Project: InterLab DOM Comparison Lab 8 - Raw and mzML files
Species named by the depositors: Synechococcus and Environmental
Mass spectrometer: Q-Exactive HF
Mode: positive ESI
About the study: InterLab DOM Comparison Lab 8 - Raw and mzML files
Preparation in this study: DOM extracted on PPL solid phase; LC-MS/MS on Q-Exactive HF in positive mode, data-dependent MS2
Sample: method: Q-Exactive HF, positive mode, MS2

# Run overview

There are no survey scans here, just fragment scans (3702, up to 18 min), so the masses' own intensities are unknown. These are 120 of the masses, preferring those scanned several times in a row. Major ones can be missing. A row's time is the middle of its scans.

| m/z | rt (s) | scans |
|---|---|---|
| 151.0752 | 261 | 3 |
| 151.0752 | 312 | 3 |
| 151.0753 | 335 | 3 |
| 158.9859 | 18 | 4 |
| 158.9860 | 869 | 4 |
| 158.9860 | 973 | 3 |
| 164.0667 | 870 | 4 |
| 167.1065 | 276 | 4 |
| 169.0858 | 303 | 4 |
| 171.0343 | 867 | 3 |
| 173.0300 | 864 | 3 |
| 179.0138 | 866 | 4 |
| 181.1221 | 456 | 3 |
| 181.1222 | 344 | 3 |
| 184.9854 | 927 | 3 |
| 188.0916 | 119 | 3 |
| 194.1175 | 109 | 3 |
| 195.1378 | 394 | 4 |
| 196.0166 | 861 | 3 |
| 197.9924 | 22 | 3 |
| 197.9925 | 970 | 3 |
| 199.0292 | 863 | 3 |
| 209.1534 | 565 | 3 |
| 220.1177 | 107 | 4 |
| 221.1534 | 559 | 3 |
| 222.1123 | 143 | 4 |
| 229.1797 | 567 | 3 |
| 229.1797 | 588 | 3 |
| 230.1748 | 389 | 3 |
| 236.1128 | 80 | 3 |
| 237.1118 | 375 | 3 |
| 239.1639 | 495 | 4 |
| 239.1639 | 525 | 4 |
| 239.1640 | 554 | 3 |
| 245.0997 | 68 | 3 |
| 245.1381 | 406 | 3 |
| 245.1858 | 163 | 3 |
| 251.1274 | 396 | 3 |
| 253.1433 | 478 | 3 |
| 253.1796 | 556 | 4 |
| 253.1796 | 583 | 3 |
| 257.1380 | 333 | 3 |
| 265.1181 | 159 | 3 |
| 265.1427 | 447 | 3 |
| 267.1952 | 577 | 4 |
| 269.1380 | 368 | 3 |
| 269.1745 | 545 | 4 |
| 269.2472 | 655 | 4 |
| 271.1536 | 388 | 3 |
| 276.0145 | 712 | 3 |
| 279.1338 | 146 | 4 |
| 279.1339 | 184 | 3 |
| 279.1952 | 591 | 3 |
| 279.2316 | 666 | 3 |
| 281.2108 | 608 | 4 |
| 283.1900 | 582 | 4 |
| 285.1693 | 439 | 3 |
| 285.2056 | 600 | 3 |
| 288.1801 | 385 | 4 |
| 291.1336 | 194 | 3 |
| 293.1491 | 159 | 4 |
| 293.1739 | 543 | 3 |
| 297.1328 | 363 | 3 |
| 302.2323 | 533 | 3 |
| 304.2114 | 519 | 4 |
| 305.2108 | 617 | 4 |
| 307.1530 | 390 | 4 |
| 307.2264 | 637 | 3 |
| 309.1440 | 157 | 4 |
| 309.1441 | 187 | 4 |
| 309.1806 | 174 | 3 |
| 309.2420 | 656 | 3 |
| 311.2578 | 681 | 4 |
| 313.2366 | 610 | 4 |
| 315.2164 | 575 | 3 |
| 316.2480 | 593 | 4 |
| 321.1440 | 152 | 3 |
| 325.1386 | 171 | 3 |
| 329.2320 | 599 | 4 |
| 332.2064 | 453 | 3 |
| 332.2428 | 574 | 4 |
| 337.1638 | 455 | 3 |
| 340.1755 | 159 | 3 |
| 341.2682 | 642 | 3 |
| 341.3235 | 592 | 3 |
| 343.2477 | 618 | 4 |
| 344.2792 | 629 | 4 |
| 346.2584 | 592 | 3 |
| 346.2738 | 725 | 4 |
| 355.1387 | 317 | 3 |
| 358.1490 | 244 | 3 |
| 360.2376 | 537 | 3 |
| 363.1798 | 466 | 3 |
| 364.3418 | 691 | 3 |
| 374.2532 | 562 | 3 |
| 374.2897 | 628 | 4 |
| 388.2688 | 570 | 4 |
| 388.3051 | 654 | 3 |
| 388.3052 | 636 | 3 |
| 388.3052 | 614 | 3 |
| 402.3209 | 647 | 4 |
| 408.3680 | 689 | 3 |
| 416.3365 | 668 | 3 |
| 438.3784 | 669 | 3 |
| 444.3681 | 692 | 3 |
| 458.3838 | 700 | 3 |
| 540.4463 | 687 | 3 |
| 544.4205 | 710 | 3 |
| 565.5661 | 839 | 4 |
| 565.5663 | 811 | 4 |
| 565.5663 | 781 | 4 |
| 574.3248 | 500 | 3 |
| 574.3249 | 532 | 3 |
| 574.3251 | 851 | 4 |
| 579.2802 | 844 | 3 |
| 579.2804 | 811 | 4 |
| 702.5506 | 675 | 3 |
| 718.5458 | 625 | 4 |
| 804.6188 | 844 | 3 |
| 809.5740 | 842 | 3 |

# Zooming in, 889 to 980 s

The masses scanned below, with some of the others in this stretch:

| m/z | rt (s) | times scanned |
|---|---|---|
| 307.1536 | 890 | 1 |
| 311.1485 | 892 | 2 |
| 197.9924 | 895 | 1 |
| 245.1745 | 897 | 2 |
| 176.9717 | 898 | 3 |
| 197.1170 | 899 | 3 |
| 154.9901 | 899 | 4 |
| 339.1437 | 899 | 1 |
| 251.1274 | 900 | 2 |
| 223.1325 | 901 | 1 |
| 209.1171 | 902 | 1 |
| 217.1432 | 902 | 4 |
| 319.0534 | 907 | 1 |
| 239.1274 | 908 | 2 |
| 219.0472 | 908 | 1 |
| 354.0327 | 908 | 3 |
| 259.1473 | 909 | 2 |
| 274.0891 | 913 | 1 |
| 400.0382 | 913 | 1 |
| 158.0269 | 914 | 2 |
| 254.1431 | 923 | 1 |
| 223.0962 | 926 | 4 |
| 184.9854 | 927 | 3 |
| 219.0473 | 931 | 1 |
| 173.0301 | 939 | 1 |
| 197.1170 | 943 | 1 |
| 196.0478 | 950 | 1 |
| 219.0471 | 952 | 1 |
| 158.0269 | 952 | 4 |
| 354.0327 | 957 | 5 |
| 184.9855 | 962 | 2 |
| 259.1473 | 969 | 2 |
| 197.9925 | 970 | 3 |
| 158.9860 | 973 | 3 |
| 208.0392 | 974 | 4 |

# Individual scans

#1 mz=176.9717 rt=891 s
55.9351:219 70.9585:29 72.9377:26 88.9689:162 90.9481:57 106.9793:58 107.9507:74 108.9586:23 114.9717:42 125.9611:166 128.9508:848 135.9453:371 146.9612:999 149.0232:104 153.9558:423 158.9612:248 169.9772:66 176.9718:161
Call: Reads as inorganic or metal-containing ion.

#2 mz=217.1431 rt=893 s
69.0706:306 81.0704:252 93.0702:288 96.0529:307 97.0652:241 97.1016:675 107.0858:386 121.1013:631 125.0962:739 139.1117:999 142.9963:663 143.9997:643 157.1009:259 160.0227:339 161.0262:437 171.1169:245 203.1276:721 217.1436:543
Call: Likely Undecanedioic acid, O=C(O)CCCCCCCCCC(=O)O or a close isomer (C11H20O4, [M+H]+).
Candidates for C11H20O4 [M+H]+, with the chance of each: Undecanedioic acid, O=C(O)CCCCCCCCCC(=O)O 28%; 10-Methoxy-10-oxodecanoic acid, COC(=O)CCCCCCCCC(=O)O 26%; other 46%
Peaks: 69.0706: C5H9+; 81.0704: C6H9+; 93.0702: C7H9+; 97.0652: C6H9O+; 97.1016: C7H13+; 107.0858: C8H11+; 121.1013: C9H13+; 125.0962: C8H13O+ loss of C3H8O3; 139.1117: C9H15O+ loss of C2H6O3; 203.1276: C10H19O4+ loss of CH2; 217.1436: C11H21O4+ precursor

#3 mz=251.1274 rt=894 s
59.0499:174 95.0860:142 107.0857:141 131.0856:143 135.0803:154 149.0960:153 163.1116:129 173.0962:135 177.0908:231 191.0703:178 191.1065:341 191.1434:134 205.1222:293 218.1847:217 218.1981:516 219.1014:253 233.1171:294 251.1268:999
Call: Likely formula C14H18O4 ([M+H]+, ion C14H19O4+).
Candidates for C14H18O4 [M+H]+, with the chance of each: Trolox, Cc1c(C)c2c(c(C)c1O)CCC(C)(C(=O)O)O2 44%; other 56%
Peaks: 59.0499: C3H7O+; 95.0860: C7H11+; 107.0857: C8H11+; 131.0856: C10H11+; 135.0803: C9H11O+; 149.0960: C10H13O+; 163.1116: C11H15O+ loss of C3H4O3; 173.0962: C12H13O+ loss of C2H6O3; 177.0908: C11H13O2+ loss of C3H6O2; 191.0703: C11H11O3+ loss of C3H8O; 191.1065: C12H15O2+ loss of C2H4O2; 205.1222: C13H17O2+ loss of CH2O2; 219.1014: C13H15O3+ loss of CH4O; 233.1171: C14H17O3+ loss of H2O; 251.1268: C14H19O4+ precursor

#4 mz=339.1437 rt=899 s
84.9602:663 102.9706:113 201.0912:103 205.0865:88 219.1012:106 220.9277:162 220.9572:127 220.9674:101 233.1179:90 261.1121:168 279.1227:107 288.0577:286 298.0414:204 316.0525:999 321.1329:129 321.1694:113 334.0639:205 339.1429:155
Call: Losses from the precursor: H2O to 321.1329, C2H4O2 to 279.1227.

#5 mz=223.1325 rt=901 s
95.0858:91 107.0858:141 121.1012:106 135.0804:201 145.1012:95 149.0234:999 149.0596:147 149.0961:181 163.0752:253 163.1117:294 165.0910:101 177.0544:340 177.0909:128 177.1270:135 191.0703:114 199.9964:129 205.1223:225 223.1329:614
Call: Likely formula C13H18O3 ([M+H]+, ion C13H19O3+).
Peaks: 95.0858: C7H11+; 107.0858: C8H11+; 121.1012: C9H13+; 135.0804: C9H11O+ loss of C4H8O2; 145.1012: C11H13+ loss of C2H6O3; 149.0596: C9H9O2+ loss of C4H10O; 149.0961: C10H13O+ loss of C3H6O2; 163.0752: C10H11O2+ loss of C3H8O; 163.1117: C11H15O+ loss of C2H4O2; 165.0910: C10H13O2+ loss of C3H6O; 177.0909: C11H13O2+ loss of C2H6O; 177.1270: C12H17O+ loss of CH2O2; 205.1223: C13H17O2+ loss of H2O; 223.1329: C13H19O3+ precursor

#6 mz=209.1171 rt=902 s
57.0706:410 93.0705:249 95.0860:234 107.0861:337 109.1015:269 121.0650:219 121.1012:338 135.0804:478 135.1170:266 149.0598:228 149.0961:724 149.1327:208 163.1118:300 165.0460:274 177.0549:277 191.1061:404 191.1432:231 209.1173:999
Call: The ion is C12H17O3+.
Candidates for C12H16O3 [M+H]+, with the chance of each: Anisyl butyrate, CCCC(=O)OCc1ccc(OC)cc1 16%; other 84%
Peaks: 57.0706: C4H9+; 93.0705: C7H9+; 95.0860: C7H11+; 107.0861: C8H11+; 109.1015: C8H13+; 121.0650: C8H9O+ loss of C4H8O2; 121.1012: C9H13+ loss of C3H4O3; 135.0804: C9H11O+ loss of C3H6O2; 135.1170: C10H15+ loss of C2H2O3; 149.0598: C9H9O2+ loss of C3H8O; 149.0961: C10H13O+ loss of C2H4O2; 163.1118: C11H15O+ loss of CH2O2; 191.1061: C12H15O2+ loss of H2O; 209.1173: C12H17O3+ precursor

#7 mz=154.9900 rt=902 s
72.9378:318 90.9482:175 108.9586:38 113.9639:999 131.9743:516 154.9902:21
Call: Reads as inorganic or metal-containing ion.

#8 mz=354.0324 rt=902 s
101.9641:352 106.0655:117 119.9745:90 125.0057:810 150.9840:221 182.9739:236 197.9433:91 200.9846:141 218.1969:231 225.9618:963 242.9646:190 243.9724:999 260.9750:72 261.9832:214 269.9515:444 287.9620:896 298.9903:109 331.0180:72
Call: Reads as inorganic or metal-containing ion.

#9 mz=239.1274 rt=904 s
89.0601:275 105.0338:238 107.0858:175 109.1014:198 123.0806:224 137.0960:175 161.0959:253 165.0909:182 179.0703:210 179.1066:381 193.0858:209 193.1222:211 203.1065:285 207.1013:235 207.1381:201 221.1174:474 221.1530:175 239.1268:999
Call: Likely formula C13H18O4 ([M+H]+, ion C13H19O4+).
Peaks: 89.0601: C4H9O2+; 105.0338: C7H5O+; 107.0858: C8H11+; 109.1014: C8H13+; 123.0806: C8H11O+; 137.0960: C9H13O+; 161.0959: C11H13O+ loss of C2H6O3; 165.0909: C10H13O2+ loss of C3H6O2; 179.0703: C10H11O3+ loss of C3H8O; 179.1066: C11H15O2+ loss of C2H4O2; 193.0858: C11H13O3+ loss of C2H6O; 193.1222: C12H17O2+ loss of CH2O2; 203.1065: C13H15O2+ loss of 2 H2O; 207.1013: C12H15O3+ loss of CH4O; 221.1174: C13H17O3+ loss of H2O; 239.1268: C13H19O4+ precursor

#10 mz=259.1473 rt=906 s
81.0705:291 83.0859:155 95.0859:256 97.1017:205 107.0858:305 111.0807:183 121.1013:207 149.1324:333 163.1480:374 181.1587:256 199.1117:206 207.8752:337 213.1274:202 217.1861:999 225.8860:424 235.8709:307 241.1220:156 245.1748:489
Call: Fragments with one fitting formula: 163.1480 C12H19+, 149.1324 C11H17+, 121.1013 C9H13+, 111.0807 C7H11O+, 107.0858 C8H11+, 97.1017 C7H13+, 95.0859 C7H11+, 83.0859 C6H11+, 81.0705 C6H9+.

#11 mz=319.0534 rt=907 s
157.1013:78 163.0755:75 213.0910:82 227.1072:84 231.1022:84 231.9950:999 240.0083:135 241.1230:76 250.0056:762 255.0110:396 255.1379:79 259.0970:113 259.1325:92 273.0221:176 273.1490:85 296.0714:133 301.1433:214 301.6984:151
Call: Not annotated.

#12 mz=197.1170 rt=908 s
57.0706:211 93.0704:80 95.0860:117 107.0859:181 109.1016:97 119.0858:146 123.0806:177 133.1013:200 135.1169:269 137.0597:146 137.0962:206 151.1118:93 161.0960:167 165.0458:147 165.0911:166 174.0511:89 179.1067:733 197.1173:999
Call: Likely formula C11H16O3 ([M+H]+, ion C11H17O3+).
Candidates for C11H16O3 [M+H]+, with the chance of each: Loliolide, CC1(C)CC(O)CC2(C)OC(=O)C=C12 20%; other 80%
Peaks: 57.0706: C4H9+; 93.0704: C7H9+; 95.0860: C7H11+; 107.0859: C8H11+ loss of C3H6O3; 109.1016: C8H13+ loss of C3H4O3; 119.0858: C9H11+ loss of C2H6O3; 123.0806: C8H11O+ loss of C3H6O2; 133.1013: C10H13+ loss of CH2O2 + H2O; 135.1169: C10H15+ loss of CH2O3; 137.0597: C8H9O2+ loss of C3H8O; 137.0962: C9H13O+ loss of C2H4O2; 151.1118: C10H15O+ loss of CH2O2; 161.0960: C11H13O+ loss of 2 H2O; 165.0911: C10H13O2+ loss of CH4O; 179.1067: C11H15O2+ loss of H2O; 197.1173: C11H17O3+ precursor

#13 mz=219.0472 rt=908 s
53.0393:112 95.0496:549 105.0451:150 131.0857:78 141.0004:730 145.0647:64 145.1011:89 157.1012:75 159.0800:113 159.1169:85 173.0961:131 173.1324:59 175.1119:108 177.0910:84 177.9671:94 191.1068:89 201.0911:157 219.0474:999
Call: [M+H]+ of C12H10O2S; best candidate, uncertain: Diphenylsulfone, O=S(=O)(c1ccccc1)c1ccccc1. Class: Benzene and substituted derivatives.
Candidates for C12H10O2S [M+H]+, with the chance of each: Diphenylsulfone, O=S(=O)(c1ccccc1)c1ccccc1 65%; other 35%
Peaks: 53.0393: C4H5+; 95.0496: C6H7O+; 131.0857: C10H11+ loss of C2O2S; 141.0004: C6H5O2S+ loss of C6H6; 145.0647: C10H9O+ loss of C2H2OS; 159.0800: C11H11O+ loss of COS; 219.0474: C12H11O2S+ precursor

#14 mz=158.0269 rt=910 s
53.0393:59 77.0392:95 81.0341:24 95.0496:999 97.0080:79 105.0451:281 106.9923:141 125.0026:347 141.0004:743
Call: [M+H]+, C6H7NO2S, N=S(=O)(O)c1ccccc1, Benzenesulfonamide [level 2].
Peaks: 53.0393: C4H5+; 77.0392: C6H5+ phenyl; 81.0341: C5H5O+ loss of CH3NOS; 95.0496: C6H7O+ loss of HNOS; 141.0004: C6H5O2S+ loss of NH3

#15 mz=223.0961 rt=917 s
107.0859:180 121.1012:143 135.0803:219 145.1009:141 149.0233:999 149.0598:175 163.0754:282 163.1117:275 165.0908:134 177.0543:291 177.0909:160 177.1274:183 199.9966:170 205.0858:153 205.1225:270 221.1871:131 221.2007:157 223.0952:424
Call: The ion is C12H15O4+.
Peaks: 107.0859: C8H11+; 121.1012: C9H13+; 135.0803: C9H11O+ loss of C3H4O3; 145.1009: C11H13+ loss of CH2O4; 149.0233: C8H5O3+ loss of C4H10O; 149.0598: C9H9O2+ loss of C3H6O2; 163.0754: C10H11O2+ loss of C2H4O2; 165.0908: C10H13O2+ loss of C2H2O2; 177.0543: C10H9O3+ loss of C2H6O; 177.0909: C11H13O2+ loss of CH2O2; 205.0858: C12H13O3+ loss of H2O; 223.0952: C12H15O4+ precursor

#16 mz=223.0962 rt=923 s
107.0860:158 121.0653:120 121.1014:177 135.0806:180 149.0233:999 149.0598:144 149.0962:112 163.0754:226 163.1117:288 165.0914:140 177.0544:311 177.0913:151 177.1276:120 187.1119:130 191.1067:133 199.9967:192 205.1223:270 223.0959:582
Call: The ion is C12H15O4+.
Peaks: 107.0860: C8H11+; 121.0653: C8H9O+; 121.1014: C9H13+; 135.0806: C9H11O+ loss of C3H4O3; 149.0233: C8H5O3+ loss of C4H10O; 149.0598: C9H9O2+ loss of C3H6O2; 149.0962: C10H13O+ loss of C2H2O3; 163.0754: C10H11O2+ loss of C2H4O2; 165.0914: C10H13O2+ loss of C2H2O2; 177.0544: C10H9O3+ loss of C2H6O; 177.0913: C11H13O2+ loss of CH2O2; 223.0959: C12H15O4+ precursor

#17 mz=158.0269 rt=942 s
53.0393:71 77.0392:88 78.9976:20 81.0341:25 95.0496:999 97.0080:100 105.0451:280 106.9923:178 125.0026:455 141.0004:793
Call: The ion is C6H8NO2S+. Class: Benzene and substituted derivatives.
Peaks: 53.0393: C4H5+; 77.0392: C6H5+ loss of H3NO2S; 95.0496: C6H7O+ loss of HNOS; 141.0004: C6H5O2S+ loss of NH3

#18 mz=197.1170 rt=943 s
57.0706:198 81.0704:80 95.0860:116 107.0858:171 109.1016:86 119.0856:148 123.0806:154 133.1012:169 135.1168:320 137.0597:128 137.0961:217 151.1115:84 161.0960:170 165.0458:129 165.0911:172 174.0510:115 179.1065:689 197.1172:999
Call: Likely formula C11H16O3 ([M+H]+, ion C11H17O3+).
Candidates for C11H16O3 [M+H]+, with the chance of each: Loliolide, CC1(C)CC(O)CC2(C)OC(=O)C=C12 20%; other 80%
Peaks: 57.0706: C4H9+; 81.0704: C6H9+; 95.0860: C7H11+; 107.0858: C8H11+ loss of C3H6O3; 109.1016: C8H13+ loss of C3H4O3; 119.0856: C9H11+ loss of C2H6O3; 123.0806: C8H11O+ loss of C3H6O2; 133.1012: C10H13+ loss of CH2O2 + H2O; 135.1168: C10H15+ loss of CH2O3; 137.0597: C8H9O2+ loss of C3H8O; 137.0961: C9H13O+ loss of C2H4O2; 151.1115: C10H15O+ loss of CH2O2; 161.0960: C11H13O+ loss of 2 H2O; 165.0911: C10H13O2+ loss of CH4O; 179.1065: C11H15O2+ loss of H2O; 197.1172: C11H17O3+ precursor

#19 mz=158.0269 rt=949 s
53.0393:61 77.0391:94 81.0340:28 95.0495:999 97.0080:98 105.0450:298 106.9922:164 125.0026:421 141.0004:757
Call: The ion is C6H8NO2S+. Class: Benzene and substituted derivatives.
Peaks: 53.0393: C4H5+; 77.0391: C6H5+ loss of H3NO2S; 95.0495: C6H7O+ loss of HNOS; 141.0004: C6H5O2S+ loss of NH3

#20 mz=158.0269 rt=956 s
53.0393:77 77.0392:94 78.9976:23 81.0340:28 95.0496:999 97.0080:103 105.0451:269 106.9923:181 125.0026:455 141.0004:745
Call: The ion is C6H8NO2S+. Class: Benzene and substituted derivatives.
Peaks: 53.0393: C4H5+; 77.0392: C6H5+ loss of H3NO2S; 95.0496: C6H7O+ loss of HNOS; 141.0004: C6H5O2S+ loss of NH3

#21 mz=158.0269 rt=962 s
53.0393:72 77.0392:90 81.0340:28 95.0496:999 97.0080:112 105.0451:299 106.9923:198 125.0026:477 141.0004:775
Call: The ion is C6H8NO2S+. Class: Benzene and substituted derivatives.
Peaks: 53.0393: C4H5+; 77.0392: C6H5+ loss of H3NO2S; 95.0496: C6H7O+ loss of HNOS; 141.0004: C6H5O2S+ loss of NH3

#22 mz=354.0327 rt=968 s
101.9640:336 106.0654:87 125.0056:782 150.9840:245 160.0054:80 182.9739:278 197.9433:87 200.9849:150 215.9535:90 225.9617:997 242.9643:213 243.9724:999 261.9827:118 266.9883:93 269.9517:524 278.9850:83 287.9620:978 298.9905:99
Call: Reads as inorganic or metal-containing ion.

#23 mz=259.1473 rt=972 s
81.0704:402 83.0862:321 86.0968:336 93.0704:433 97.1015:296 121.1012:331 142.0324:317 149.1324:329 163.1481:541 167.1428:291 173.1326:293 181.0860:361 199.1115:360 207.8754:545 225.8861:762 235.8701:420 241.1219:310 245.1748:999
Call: Fragments with one fitting formula: 163.1481 C12H19+, 149.1324 C11H17+, 121.1012 C9H13+, 97.1015 C7H13+, 93.0704 C7H9+, 86.0968 C5H12N+, 81.0704 C6H9+. Often a marker: 86.0968 (leucine or isoleucine immonium); isomers are possible.

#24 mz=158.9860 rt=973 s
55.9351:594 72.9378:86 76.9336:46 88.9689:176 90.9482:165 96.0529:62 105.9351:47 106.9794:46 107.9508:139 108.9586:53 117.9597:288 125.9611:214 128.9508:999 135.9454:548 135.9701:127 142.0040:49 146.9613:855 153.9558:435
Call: Reads as inorganic or metal-containing ion.

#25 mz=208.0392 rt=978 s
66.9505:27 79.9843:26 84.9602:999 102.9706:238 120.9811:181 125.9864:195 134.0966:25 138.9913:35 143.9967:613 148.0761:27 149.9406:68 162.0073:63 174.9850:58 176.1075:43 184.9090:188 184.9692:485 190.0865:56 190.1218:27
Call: Likely calcium adduct ion: CaC7H10N3O2+.

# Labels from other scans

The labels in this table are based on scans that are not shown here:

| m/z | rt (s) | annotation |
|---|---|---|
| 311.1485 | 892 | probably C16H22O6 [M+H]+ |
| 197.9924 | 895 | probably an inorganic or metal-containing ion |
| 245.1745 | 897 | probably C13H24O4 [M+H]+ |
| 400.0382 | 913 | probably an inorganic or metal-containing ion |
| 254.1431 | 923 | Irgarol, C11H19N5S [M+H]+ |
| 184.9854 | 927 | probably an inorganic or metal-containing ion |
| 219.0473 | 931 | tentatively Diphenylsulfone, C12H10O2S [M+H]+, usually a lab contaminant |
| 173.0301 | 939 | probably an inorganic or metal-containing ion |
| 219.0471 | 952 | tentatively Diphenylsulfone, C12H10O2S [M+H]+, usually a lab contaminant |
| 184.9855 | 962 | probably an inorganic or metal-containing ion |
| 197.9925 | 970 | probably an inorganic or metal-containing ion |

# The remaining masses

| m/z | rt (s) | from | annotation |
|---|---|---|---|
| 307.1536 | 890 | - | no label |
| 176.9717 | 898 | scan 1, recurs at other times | probably an inorganic or metal-containing ion (perhaps background, or a peak's tail) |
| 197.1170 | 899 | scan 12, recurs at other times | probably C11H16O3 [M+H]+ (perhaps background, or a peak's tail) |
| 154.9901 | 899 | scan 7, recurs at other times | probably an inorganic or metal-containing ion (perhaps background, or a peak's tail) |
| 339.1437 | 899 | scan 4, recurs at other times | no label (perhaps background, or a peak's tail) |
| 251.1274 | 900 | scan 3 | probably C14H18O4 [M+H]+ |
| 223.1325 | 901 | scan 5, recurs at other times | probably C13H18O3 [M+H]+ (perhaps background, or a peak's tail) |
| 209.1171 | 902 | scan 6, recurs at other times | C12H17O3+ (perhaps background, or a peak's tail) |
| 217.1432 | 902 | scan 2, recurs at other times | likely Undecanedioic acid or an isomer, C11H20O4 [M+H]+ (perhaps background, or a peak's tail) |
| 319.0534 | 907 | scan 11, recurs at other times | no label (perhaps background, or a peak's tail) |
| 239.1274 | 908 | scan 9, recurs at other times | probably C13H18O4 [M+H]+ (perhaps background, or a peak's tail) |
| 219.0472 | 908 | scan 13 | tentatively Diphenylsulfone, C12H10O2S [M+H]+, usually a lab contaminant |
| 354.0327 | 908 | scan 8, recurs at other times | probably an inorganic or metal-containing ion (perhaps background, or a peak's tail) |
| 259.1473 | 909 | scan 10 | no label |
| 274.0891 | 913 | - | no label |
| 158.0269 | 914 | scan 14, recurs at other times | putatively Benzenesulfonamide, C6H7NO2S [M+H]+ (perhaps background, or a peak's tail) |
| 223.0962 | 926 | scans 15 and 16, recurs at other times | C12H15O4+ (perhaps background, or a peak's tail) |
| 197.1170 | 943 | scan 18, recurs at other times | probably C11H16O3 [M+H]+ (perhaps background, or a peak's tail) |
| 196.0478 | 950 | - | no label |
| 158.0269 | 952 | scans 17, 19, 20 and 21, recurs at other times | C6H8NO2S+ (perhaps background, or a peak's tail) |
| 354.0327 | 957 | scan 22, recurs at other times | probably an inorganic or metal-containing ion (perhaps background, or a peak's tail) |
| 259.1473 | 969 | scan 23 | no label |
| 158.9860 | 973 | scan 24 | probably an inorganic or metal-containing ion |
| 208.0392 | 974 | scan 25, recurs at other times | probably a calcium adduct ion (perhaps background, or a peak's tail) |